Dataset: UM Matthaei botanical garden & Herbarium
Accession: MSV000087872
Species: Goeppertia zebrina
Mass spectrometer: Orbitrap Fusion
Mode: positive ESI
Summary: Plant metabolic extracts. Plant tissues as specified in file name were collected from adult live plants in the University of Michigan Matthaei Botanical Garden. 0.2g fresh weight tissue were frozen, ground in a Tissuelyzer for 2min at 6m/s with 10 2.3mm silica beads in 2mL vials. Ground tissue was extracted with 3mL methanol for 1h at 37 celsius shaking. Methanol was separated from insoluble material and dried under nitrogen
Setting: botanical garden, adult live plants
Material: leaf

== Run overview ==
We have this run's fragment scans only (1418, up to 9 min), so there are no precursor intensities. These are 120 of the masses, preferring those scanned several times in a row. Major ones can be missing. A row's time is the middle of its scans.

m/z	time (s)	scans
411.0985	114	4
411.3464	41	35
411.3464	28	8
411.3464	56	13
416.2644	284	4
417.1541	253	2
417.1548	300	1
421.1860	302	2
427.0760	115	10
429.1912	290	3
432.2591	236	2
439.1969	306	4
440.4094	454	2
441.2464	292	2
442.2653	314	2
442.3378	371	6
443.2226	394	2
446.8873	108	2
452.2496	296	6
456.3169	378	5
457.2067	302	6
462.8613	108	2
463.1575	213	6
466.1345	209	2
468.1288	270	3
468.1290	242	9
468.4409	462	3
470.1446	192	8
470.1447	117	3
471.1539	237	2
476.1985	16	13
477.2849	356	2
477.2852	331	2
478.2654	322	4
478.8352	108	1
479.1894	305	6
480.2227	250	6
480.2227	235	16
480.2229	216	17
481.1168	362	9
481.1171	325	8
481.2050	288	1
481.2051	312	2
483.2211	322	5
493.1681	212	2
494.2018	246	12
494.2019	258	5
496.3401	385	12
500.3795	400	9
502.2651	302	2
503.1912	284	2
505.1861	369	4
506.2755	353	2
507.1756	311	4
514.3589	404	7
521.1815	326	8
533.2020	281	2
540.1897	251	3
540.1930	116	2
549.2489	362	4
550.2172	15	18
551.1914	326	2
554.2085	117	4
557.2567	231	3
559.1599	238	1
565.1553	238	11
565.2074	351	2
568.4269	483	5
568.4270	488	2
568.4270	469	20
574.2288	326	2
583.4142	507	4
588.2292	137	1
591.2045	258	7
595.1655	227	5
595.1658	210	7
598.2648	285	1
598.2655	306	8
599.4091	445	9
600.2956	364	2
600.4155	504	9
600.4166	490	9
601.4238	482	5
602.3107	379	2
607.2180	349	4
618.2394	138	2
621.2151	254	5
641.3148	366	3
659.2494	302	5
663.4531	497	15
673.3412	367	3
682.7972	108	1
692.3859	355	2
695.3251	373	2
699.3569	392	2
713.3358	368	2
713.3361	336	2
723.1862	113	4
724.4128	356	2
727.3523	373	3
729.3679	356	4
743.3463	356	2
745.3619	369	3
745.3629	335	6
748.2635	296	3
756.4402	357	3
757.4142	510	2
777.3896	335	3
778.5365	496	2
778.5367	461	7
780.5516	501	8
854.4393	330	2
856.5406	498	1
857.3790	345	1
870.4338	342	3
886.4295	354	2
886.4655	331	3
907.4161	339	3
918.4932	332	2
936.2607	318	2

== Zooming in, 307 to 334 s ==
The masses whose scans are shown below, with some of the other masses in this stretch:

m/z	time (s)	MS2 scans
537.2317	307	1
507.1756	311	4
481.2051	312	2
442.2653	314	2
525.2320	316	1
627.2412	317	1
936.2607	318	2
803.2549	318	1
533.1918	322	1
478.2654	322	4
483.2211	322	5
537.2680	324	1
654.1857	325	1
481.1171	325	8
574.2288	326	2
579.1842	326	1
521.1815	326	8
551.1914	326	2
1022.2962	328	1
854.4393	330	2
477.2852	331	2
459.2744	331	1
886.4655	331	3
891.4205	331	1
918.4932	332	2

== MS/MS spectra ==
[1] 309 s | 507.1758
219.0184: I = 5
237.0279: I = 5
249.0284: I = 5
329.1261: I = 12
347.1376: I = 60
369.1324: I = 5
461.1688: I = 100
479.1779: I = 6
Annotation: Ion formula probably C27H27N2O8+. Another ion of the same compound would help confirm this. Estimated probability 0.62.
Assigned peaks:
- 461.1688: C26H25N2O6+
- 369.1324: C21H21O6+
- 347.1376: C21H19N2O3+
- 329.1261: C18H19NO5+•

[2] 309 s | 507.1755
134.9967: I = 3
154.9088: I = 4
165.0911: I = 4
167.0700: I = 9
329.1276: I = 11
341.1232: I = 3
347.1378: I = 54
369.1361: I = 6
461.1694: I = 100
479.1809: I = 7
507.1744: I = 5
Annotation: Ion formula probably C27H27N2O8+. Another ion of the same compound would help confirm this. Estimated probability 0.57.
Assigned peaks:
- 507.1744: C27H27N2O8+ (precursor)
- 479.1809: C26H27N2O7+
- 461.1694: C26H25N2O6+
- 347.1378: C21H19N2O3+
- 329.1276: C21H17N2O2+
- 167.0700: C9H11O3+
- 165.0911: C10H13O2+

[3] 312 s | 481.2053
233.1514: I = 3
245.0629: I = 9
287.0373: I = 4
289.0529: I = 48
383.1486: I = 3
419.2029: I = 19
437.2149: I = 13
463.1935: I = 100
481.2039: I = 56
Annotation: C22H34NaO10+; most likely C22H34O10 as [M+Na]+. No structure assigned. Estimated probability 0.97.
Ranked candidates for C22H34O10 [M+Na]+:
- CC1=CC(O)CC(C)(C)C1C=CC(C)OC1OC(COC(=O)CC(=O)O)C(O)C(O)C1O (in silico) (10%)
- CC1=C(C=CC(C)O)C(C)(C)CC(OC2OC(COC(=O)CC(=O)O)C(O)C(O)C2O)C1 (in silico) (4%)
- something else (86%)
Assigned peaks:
- 481.2039: C22H34NaO10+ (precursor)
- 463.1935: C22H32NaO9+
- 437.2149: C21H34NaO8+
- 419.2029: C21H32NaO7+
- 289.0529: C9H14NaO9+
- 245.0629: C8H14NaO7+

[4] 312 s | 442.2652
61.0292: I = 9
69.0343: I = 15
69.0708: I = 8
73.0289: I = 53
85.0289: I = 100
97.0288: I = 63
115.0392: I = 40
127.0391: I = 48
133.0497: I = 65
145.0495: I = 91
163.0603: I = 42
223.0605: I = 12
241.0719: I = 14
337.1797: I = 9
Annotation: Putatively 2-octoxy-6-[[(2S,3R,4S,5R)-3,4,5-trihydroxyoxan-2-yl]oxymethyl]oxane-3,4,5-triol (C19H36O10, [M+NH4]+): CCCCCCCCOC1OC(COC2OCC(O)C(O)C2O)C(O)C(O)C1O No standard was run, so an isomer is possible.
Assigned peaks:
- 241.0719: C11H13O6+
- 223.0605: C11H11O5+
- 163.0603: C6H11O5+
- 145.0495: C6H9O4+
- 133.0497: C5H9O4+
- 127.0391: C6H7O3+
- 115.0392: C5H7O3+
- 97.0288: C5H5O2+
- 85.0289: C4H5O2+
- 73.0289: C3H5O2+
- 69.0343: C4H5O+
- 61.0292: C2H5O2+

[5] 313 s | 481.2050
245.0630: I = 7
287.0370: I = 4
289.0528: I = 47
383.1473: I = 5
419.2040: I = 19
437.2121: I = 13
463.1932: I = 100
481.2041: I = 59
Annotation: C22H34NaO10+; most likely C22H34O10 as [M+Na]+. No structure assigned. Estimated probability 0.97.
Ranked candidates for C22H34O10 [M+Na]+:
- CC1=CC(O)CC(C)(C)C1C=CC(C)OC1OC(COC(=O)CC(=O)O)C(O)C(O)C1O (in silico) (10%)
- CC1=C(C=CC(C)O)C(C)(C)CC(OC2OC(COC(=O)CC(=O)O)C(O)C(O)C2O)C1 (in silico) (4%)
- something else (86%)
Assigned peaks:
- 481.2041: C22H34NaO10+ (precursor)
- 463.1932: C22H32NaO9+
- 419.2040: C21H32NaO7+
- 289.0528: C9H14NaO9+
- 287.0370: C9H12NaO9+
- 245.0630: C8H14NaO7+

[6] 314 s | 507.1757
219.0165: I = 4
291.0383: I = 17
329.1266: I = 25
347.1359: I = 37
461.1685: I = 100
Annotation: Ion formula probably C27H27N2O8+. Another ion of the same compound would help confirm this.

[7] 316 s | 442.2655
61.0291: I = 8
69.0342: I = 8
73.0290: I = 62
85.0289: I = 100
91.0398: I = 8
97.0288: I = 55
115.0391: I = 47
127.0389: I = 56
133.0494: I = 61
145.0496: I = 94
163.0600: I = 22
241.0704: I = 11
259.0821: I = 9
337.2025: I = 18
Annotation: Neutral formula C19H36O10 ([M+NH4]+); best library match 2-octoxy-6-[[(2S,3R,4S,5R)-3,4,5-trihydroxyoxan-2-yl]oxymethyl]oxane-3,4,5-triol, SMILES CCCCCCCCOC1OC(COC2OCC(O)C(O)C2O)C(O)C(O)C1O. Regioisomers cannot be ruled out by MS2.
Assigned peaks:
- 241.0704: C11H13O6+
- 163.0600: C6H11O5+
- 145.0496: C6H9O4+
- 133.0494: C5H9O4+
- 127.0389: C6H7O3+
- 115.0391: C5H7O3+
- 97.0288: C5H5O2+
- 91.0398: C3H7O3+
- 85.0289: C4H5O2+
- 73.0290: C3H5O2+
- 69.0342: C4H5O+
- 61.0291: C2H5O2+

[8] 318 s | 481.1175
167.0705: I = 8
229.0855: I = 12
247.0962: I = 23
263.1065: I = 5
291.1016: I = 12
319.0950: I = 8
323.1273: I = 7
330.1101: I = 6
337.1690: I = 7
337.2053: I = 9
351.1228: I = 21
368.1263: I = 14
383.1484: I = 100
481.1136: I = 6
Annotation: Ion formula C22H25O10S+; adduct and structure open. Estimated probability 0.96.
Assigned peaks:
- 481.1136: C22H25O10S+ (precursor)
- 383.1484: C22H23O6+
- 368.1263: C21H20O6+•
- 351.1228: C21H19O5+
- 323.1273: C20H19O4+
- 291.1016: C19H15O3+
- 263.1065: C18H15O2+
- 247.0962: C14H15O4+
- 229.0855: C14H13O3+
- 167.0705: C9H11O3+

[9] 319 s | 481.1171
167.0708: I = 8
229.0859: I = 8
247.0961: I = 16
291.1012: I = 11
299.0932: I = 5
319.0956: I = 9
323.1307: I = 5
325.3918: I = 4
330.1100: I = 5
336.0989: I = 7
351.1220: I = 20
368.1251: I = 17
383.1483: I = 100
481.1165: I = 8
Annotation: Ion formula C22H25O10S+; adduct and structure open. Estimated probability 0.96.
Assigned peaks:
- 481.1165: C22H25O10S+ (precursor)
- 383.1483: C22H23O6+
- 368.1251: C21H20O6+•
- 351.1220: C21H19O5+
- 319.0956: C20H15O4+
- 299.0932: C17H15O5+
- 291.1012: C19H15O3+
- 247.0961: C14H15O4+
- 229.0859: C14H13O3+
- 167.0708: C9H11O3+

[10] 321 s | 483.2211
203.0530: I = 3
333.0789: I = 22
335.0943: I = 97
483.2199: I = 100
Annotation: Candidate ion formulas, none certain: C22H36NaO10+, score 0.26. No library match.

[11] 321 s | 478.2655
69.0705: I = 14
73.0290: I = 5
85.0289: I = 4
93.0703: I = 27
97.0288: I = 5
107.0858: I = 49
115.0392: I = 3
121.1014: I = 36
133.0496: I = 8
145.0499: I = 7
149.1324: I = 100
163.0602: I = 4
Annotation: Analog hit: Linalyl beta-vicianoside | C=CC(C)(CCC=C(C)C)OC1OC(COC2OCC(O)C(O)C2O)C(O)C(O)C1O | [M+NH4]+ | delta +12.0000 | +C. So [M+NH4]+ of C22H36O10. The link is tentative.
Assigned peaks:
- 163.0602: C6H11O5+
- 149.1324: C11H17+
- 145.0499: C6H9O4+
- 133.0496: C5H9O4+
- 121.1014: C9H13+
- 115.0392: C5H7O3+
- 107.0858: C8H11+
- 97.0288: C5H5O2+
- 93.0703: C7H9+
- 85.0289: C4H5O2+
- 73.0290: C3H5O2+
- 69.0705: C5H9+

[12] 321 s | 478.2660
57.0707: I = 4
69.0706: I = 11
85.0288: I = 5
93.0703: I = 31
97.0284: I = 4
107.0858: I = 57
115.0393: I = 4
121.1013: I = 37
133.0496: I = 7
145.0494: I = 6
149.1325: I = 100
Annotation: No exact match. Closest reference: Linalyl beta-vicianoside, C=CC(C)(CCC=C(C)C)OC1OC(COC2OCC(O)C(O)C2O)C(O)C(O)C1O ([M+NH4]+ 466.2647), shifted by +12.0000 (+C). So [M+NH4]+ of C22H36O10. Treat the relationship as a lead only.
Assigned peaks:
- 149.1325: C11H17+
- 145.0494: C6H9O4+
- 133.0496: C5H9O4+
- 121.1013: C9H13+
- 115.0393: C5H7O3+
- 107.0858: C8H11+
- 97.0284: C5H5O2+
- 93.0703: C7H9+
- 85.0288: C4H5O2+
- 69.0706: C5H9+
- 57.0707: C4H9+

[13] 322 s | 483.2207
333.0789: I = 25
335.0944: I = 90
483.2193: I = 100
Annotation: Comes out with scan 11, and together they fit one molecule, C22H36O10, as [M+NH4]+ there and [M+Na]+ here. From this scan alone: Candidate ion formulas, none certain: C22H36NaO10+, score 0.19. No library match.

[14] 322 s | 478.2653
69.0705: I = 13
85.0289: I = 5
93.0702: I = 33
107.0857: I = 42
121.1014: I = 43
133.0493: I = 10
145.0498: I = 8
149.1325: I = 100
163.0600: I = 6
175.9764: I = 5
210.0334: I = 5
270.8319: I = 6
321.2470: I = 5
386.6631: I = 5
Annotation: C22H40NO10+; most likely C22H36O10 as [M+NH4]+. No structure assigned. Estimated probability 0.94.
Assigned peaks:
- 163.0600: C6H11O5+
- 149.1325: C11H17+
- 145.0498: C6H9O4+
- 133.0493: C5H9O4+
- 121.1014: C9H13+
- 107.0857: C8H11+
- 93.0702: C7H9+
- 85.0289: C4H5O2+
- 69.0705: C5H9+

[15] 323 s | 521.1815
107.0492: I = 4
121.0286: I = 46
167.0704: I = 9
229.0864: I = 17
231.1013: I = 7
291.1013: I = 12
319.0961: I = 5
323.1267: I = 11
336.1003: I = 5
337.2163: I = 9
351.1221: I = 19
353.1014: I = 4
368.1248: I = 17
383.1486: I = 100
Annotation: Ion formula C29H29O9+; adduct and structure open. Estimated probability 0.93.
Assigned peaks:
- 383.1486: C22H23O6+
- 368.1248: C21H20O6+•
- 353.1014: C20H17O6+
- 351.1221: C21H19O5+
- 323.1267: C20H19O4+
- 319.0961: C20H15O4+
- 291.1013: C19H15O3+
- 231.1013: C14H15O3+
- 229.0864: C14H13O3+
- 167.0704: C9H11O3+
- 121.0286: C7H5O2+
- 107.0492: C7H7O+

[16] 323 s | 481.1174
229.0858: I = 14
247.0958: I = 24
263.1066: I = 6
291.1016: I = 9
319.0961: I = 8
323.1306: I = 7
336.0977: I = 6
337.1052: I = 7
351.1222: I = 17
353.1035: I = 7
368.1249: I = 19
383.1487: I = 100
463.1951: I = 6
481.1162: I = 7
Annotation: Ion formula C22H25O10S+; adduct and structure open. Estimated probability 0.96.
Assigned peaks:
- 481.1162: C22H25O10S+ (precursor)
- 383.1487: C22H23O6+
- 368.1249: C21H20O6+•
- 353.1035: C20H17O6+
- 351.1222: C21H19O5+
- 319.0961: C20H15O4+
- 291.1016: C19H15O3+
- 263.1066: C18H15O2+
- 247.0958: C14H15O4+
- 229.0858: C14H13O3+

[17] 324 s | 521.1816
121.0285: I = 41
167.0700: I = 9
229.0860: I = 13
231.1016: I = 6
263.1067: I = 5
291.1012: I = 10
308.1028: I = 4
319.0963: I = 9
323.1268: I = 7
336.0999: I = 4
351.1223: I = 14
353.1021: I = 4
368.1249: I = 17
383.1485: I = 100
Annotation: Ion formula C29H29O9+; adduct and structure open. Estimated probability 0.93.
Assigned peaks:
- 383.1485: C22H23O6+
- 368.1249: C21H20O6+•
- 353.1021: C20H17O6+
- 351.1223: C21H19O5+
- 323.1268: C20H19O4+
- 319.0963: C20H15O4+
- 291.1012: C19H15O3+
- 263.1067: C18H15O2+
- 231.1016: C14H15O3+
- 229.0860: C14H13O3+
- 167.0700: C9H11O3+
- 121.0285: C7H5O2+

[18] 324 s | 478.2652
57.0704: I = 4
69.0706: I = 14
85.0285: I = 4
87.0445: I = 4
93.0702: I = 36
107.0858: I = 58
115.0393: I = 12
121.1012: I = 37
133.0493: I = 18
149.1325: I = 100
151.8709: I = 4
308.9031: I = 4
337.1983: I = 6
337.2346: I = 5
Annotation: C22H40NO10+; most likely C22H36O10 as [M+NH4]+. No structure assigned. Estimated probability 0.94.
Assigned peaks:
- 149.1325: C11H17+
- 133.0493: C5H9O4+
- 121.1012: C9H13+
- 115.0393: C5H7O3+
- 107.0858: C8H11+
- 93.0702: C7H9+
- 87.0445: C4H7O2+
- 69.0706: C5H9+

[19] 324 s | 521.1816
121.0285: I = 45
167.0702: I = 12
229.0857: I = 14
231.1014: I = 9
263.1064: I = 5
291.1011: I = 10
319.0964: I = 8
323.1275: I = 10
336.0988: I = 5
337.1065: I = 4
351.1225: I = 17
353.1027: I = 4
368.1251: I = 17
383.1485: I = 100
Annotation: C29H29O9+; most likely C29H28O9 as [M+H]+. No structure assigned. Estimated probability 0.70.
Assigned peaks:
- 383.1485: C22H23O6+
- 368.1251: C21H20O6+•
- 353.1027: C20H17O6+
- 351.1225: C21H19O5+
- 323.1275: C20H19O4+
- 319.0964: C20H15O4+
- 291.1011: C19H15O3+
- 263.1064: C18H15O2+
- 231.1014: C14H15O3+
- 229.0857: C14H13O3+
- 167.0702: C9H11O3+
- 121.0285: C7H5O2+

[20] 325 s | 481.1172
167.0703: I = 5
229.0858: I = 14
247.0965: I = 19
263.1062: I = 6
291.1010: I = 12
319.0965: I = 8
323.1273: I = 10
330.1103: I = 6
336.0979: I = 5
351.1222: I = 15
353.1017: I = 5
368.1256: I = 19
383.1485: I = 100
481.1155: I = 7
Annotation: Ion formula C22H25O10S+; adduct and structure open. Estimated probability 0.96.
Assigned peaks:
- 481.1155: C22H25O10S+ (precursor)
- 383.1485: C22H23O6+
- 368.1256: C21H20O6+•
- 353.1017: C20H17O6+
- 351.1222: C21H19O5+
- 323.1273: C20H19O4+
- 319.0965: C20H15O4+
- 291.1010: C19H15O3+
- 263.1062: C18H15O2+
- 247.0965: C14H15O4+
- 229.0858: C14H13O3+
- 167.0703: C9H11O3+

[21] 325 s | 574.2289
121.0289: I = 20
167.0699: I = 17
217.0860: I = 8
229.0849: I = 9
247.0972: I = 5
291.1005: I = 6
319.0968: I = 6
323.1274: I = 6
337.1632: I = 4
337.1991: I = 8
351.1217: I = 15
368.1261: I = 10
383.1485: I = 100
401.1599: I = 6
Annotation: C29H36NO11+; most likely C29H32O11 as [M+NH4]+. No structure assigned. Estimated probability 0.96.
Ranked candidates for C29H32O11 [M+NH4]+:
- SP(8-8)S, COc1cc(C(O)C2COC(c3cc(OC)c(O)c(OC)c3)C2COC(=O)c2ccc(O)cc2)cc(OC)c1O (25%)
- something else (75%)
Assigned peaks:
- 401.1599: C22H25O7+
- 383.1485: C22H23O6+
- 351.1217: C21H19O5+
- 323.1274: C20H19O4+
- 319.0968: C20H15O4+
- 291.1005: C19H15O3+
- 247.0972: C14H15O4+
- 229.0849: C14H13O3+
- 217.0860: C13H13O3+
- 167.0699: C9H11O3+
- 121.0289: C7H5O2+

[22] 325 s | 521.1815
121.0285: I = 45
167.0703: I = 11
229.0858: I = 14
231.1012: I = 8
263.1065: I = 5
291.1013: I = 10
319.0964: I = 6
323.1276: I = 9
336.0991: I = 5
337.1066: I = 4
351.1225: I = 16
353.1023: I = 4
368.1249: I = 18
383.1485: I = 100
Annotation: Appears at about the same time as scan 21, and the two masses fit one molecule, C29H32O11, as [M+NH4]+ there and [M+H-2H2O]+ here. The ion is then C29H29O9+.
Assigned peaks:
- 383.1485: C22H23O6+
- 368.1249: C21H20O6+•
- 351.1225: C21H19O5+
- 323.1276: C20H19O4+
- 319.0964: C20H15O4+
- 291.1013: C19H15O3+
- 263.1065: C18H15O2+
- 231.1012: C14H15O3+
- 229.0858: C14H13O3+
- 167.0703: C9H11O3+
- 121.0285: C7H5O2+

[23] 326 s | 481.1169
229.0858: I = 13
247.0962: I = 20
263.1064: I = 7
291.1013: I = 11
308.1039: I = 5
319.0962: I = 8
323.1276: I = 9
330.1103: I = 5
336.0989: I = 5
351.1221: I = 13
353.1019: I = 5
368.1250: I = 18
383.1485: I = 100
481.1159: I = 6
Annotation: Ion formula C22H25O10S+; adduct and structure open. Estimated probability 0.96.
Assigned peaks:
- 481.1159: C22H25O10S+ (precursor)
- 383.1485: C22H23O6+
- 368.1250: C21H20O6+•
- 353.1019: C20H17O6+
- 351.1221: C21H19O5+
- 323.1276: C20H19O4+
- 319.0962: C20H15O4+
- 291.1013: C19H15O3+
- 263.1064: C18H15O2+
- 247.0962: C14H15O4+
- 229.0858: C14H13O3+

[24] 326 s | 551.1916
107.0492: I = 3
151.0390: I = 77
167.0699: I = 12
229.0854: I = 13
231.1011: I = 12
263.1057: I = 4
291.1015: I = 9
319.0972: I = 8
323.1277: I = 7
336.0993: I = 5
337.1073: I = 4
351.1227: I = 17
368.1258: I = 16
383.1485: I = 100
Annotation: Ion formula probably C30H31O10+. Estimated probability 0.73.
Assigned peaks:
- 383.1485: C22H23O6+
- 368.1258: C21H20O6+•
- 351.1227: C21H19O5+
- 337.1073: C20H17O5+
- 323.1277: C20H19O4+
- 319.0972: C20H15O4+
- 291.1015: C19H15O3+
- 231.1011: C14H15O3+
- 229.0854: C14H13O3+
- 167.0699: C9H11O3+
- 151.0390: C8H7O3+

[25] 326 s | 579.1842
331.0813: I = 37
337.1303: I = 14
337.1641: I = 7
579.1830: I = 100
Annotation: Comes out with scan 21, and the two masses fit one molecule, C29H32O11, as [M+NH4]+ there and [M+Na]+ here. That would make the ion C29H32NaO11+.
Assigned peaks:
- 579.1830: C29H32NaO11+ (precursor)
- 337.1303: C17H21O7+
- 331.0813: C17H15O7+

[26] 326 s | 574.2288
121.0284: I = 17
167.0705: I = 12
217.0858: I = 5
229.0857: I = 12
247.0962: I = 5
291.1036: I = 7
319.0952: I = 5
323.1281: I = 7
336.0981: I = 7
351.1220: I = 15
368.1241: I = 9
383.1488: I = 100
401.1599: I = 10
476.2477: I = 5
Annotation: C29H36NO11+; most likely C29H32O11 as [M+NH4]+. No structure assigned. Estimated probability 0.96.
Ranked candidates for C29H32O11 [M+NH4]+:
- SP(8-8)S, COc1cc(C(O)C2COC(c3cc(OC)c(O)c(OC)c3)C2COC(=O)c2ccc(O)cc2)cc(OC)c1O (25%)
- something else (75%)
Assigned peaks:
- 401.1599: C22H25O7+
- 383.1488: C22H23O6+
- 351.1220: C21H19O5+
- 323.1281: C20H19O4+
- 319.0952: C20H15O4+
- 247.0962: C14H15O4+
- 229.0857: C14H13O3+
- 217.0858: C13H13O3+
- 167.0705: C9H11O3+
- 121.0284: C7H5O2+

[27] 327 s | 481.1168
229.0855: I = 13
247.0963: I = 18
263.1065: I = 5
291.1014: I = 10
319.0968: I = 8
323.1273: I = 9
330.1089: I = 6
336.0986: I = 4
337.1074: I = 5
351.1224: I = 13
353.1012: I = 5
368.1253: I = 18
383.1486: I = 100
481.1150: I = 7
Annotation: Ion formula C22H25O10S+; adduct and structure open. Estimated probability 0.96.
Assigned peaks:
- 481.1150: C22H25O10S+ (precursor)
- 383.1486: C22H23O6+
- 368.1253: C21H20O6+•
- 353.1012: C20H17O6+
- 351.1224: C21H19O5+
- 337.1074: C20H17O5+
- 323.1273: C20H19O4+
- 319.0968: C20H15O4+
- 291.1014: C19H15O3+
- 263.1065: C18H15O2+
- 247.0963: C14H15O4+
- 229.0855: C14H13O3+

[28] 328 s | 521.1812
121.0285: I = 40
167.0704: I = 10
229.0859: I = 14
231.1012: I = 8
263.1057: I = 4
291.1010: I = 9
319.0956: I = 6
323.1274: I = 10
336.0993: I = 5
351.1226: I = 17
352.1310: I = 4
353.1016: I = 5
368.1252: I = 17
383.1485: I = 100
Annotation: Appears at about the same time as scan 21, and the two masses fit one molecule, C29H32O11, as [M+NH4]+ there and [M+H-2H2O]+ here. The ion is then C29H29O9+.
Assigned peaks:
- 383.1485: C22H23O6+
- 368.1252: C21H20O6+•
- 353.1016: C20H17O6+
- 351.1226: C21H19O5+
- 323.1274: C20H19O4+
- 319.0956: C20H15O4+
- 291.1010: C19H15O3+
- 231.1012: C14H15O3+
- 229.0859: C14H13O3+
- 167.0704: C9H11O3+
- 121.0285: C7H5O2+

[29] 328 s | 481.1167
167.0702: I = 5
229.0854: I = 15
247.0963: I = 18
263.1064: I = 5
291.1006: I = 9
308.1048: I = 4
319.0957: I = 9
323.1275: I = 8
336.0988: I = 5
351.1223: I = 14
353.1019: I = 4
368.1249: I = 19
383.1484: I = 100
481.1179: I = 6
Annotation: Ion formula C22H25O10S+; adduct and structure open. Estimated probability 0.96.
Assigned peaks:
- 481.1179: C22H25O10S+ (precursor)
- 383.1484: C22H23O6+
- 368.1249: C21H20O6+•
- 353.1019: C20H17O6+
- 351.1223: C21H19O5+
- 323.1275: C20H19O4+
- 319.0957: C20H15O4+
- 291.1006: C19H15O3+
- 263.1064: C18H15O2+
- 247.0963: C14H15O4+
- 229.0854: C14H13O3+
- 167.0702: C9H11O3+

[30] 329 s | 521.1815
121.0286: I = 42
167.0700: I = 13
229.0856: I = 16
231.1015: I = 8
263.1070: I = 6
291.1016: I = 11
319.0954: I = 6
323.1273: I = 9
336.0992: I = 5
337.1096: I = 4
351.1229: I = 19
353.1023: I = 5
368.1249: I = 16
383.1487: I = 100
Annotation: Elutes with scan 21, and together they fit one molecule, C29H32O11, as [M+NH4]+ there and [M+H-2H2O]+ here. That would make the ion C29H29O9+.
Assigned peaks:
- 383.1487: C22H23O6+
- 368.1249: C21H20O6+•
- 353.1023: C20H17O6+
- 351.1229: C21H19O5+
- 323.1273: C20H19O4+
- 319.0954: C20H15O4+
- 291.1016: C19H15O3+
- 263.1070: C18H15O2+
- 231.1015: C14H15O3+
- 229.0856: C14H13O3+
- 167.0700: C9H11O3+
- 121.0286: C7H5O2+

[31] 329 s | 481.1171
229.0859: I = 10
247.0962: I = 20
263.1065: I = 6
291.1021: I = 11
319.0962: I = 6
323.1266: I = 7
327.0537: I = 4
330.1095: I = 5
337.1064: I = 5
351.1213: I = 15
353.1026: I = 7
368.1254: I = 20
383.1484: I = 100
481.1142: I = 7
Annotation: Ion formula C22H25O10S+; adduct and structure open. Estimated probability 0.96.
Assigned peaks:
- 481.1142: C22H25O10S+ (precursor)
- 383.1484: C22H23O6+
- 368.1254: C21H20O6+•
- 353.1026: C20H17O6+
- 351.1213: C21H19O5+
- 337.1064: C20H17O5+
- 327.0537: C14H15O7S+
- 323.1266: C20H19O4+
- 319.0962: C20H15O4+
- 291.1021: C19H15O3+
- 263.1065: C18H15O2+
- 247.0962: C14H15O4+
- 229.0859: C14H13O3+

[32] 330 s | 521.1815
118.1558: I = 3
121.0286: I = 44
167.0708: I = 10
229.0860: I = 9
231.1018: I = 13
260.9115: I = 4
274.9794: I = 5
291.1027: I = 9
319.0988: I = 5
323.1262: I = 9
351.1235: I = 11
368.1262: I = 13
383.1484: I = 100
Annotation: Elutes with scan 21, and together they fit one molecule, C29H32O11, as [M+NH4]+ there and [M+H-2H2O]+ here. The ion is then C29H29O9+.
Assigned peaks:
- 383.1484: C22H23O6+
- 368.1262: C21H20O6+•
- 351.1235: C21H19O5+
- 291.1027: C19H15O3+
- 231.1018: C14H15O3+
- 229.0860: C14H13O3+
- 167.0708: C9H11O3+
- 121.0286: C7H5O2+

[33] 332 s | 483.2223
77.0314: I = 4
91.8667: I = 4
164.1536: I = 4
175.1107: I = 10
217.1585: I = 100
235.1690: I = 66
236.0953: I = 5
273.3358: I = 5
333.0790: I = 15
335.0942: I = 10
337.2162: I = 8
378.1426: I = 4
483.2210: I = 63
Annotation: Comes out with scan 11, and together they fit one molecule, C22H36O10, as [M+NH4]+ there and [M+Na]+ here. Without that clue: C24H35O10+; most likely C24H34O10 as [M+H]+. No structure assigned. A better scan would help confirm this. Estimated probability 0.70.
Assigned peaks:
- 483.2210: C24H35O10+ (precursor)
- 337.2162: C23H29O2+
- 235.1690: C15H23O2+
- 217.1585: C15H21O+

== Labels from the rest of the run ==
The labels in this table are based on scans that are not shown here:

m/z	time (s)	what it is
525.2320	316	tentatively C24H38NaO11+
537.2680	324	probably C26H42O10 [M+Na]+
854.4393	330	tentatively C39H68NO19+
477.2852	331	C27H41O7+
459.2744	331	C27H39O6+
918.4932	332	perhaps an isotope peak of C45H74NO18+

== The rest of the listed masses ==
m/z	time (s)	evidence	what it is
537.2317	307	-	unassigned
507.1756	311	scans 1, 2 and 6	tentatively C27H27N2O8+
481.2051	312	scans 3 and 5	probably C22H34O10 [M+Na]+
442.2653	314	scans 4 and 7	putatively 2-octoxy-6-[[(2S,3R,4S,5R)-3,4,5-trihydroxyoxan-2-yl]oxymethyl]oxane-3,4,5-triol or an isomer, C19H36O10 [M+NH4]+
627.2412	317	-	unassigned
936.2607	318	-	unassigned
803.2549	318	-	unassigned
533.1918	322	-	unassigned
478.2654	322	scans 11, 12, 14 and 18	probably C22H36O10 [M+NH4]+
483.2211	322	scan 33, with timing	probably C24H34O10 [M+H]+, though it may just be [M+Na]+ of the molecule that gives 478.2654 (C22H36O10)
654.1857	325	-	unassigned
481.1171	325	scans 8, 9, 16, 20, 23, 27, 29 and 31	C22H25O10S+
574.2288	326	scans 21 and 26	probably C29H32O11 [M+NH4]+
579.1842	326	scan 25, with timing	probably [M+Na]+ of the molecule that gives 574.2288 (C29H32O11)
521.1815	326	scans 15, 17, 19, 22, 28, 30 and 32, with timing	probably [M+H-2H2O]+ of the molecule that gives 574.2288 (C29H32O11)
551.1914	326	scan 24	tentatively C30H31O10+
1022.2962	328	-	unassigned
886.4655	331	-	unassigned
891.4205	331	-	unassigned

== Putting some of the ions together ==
- At 326 s, 3 masses probably come from one molecule, C29H32O11: 574.2288 [M+NH4]+, 579.1842 [M+Na]+ and 521.1815 [M+H-2H2O]+.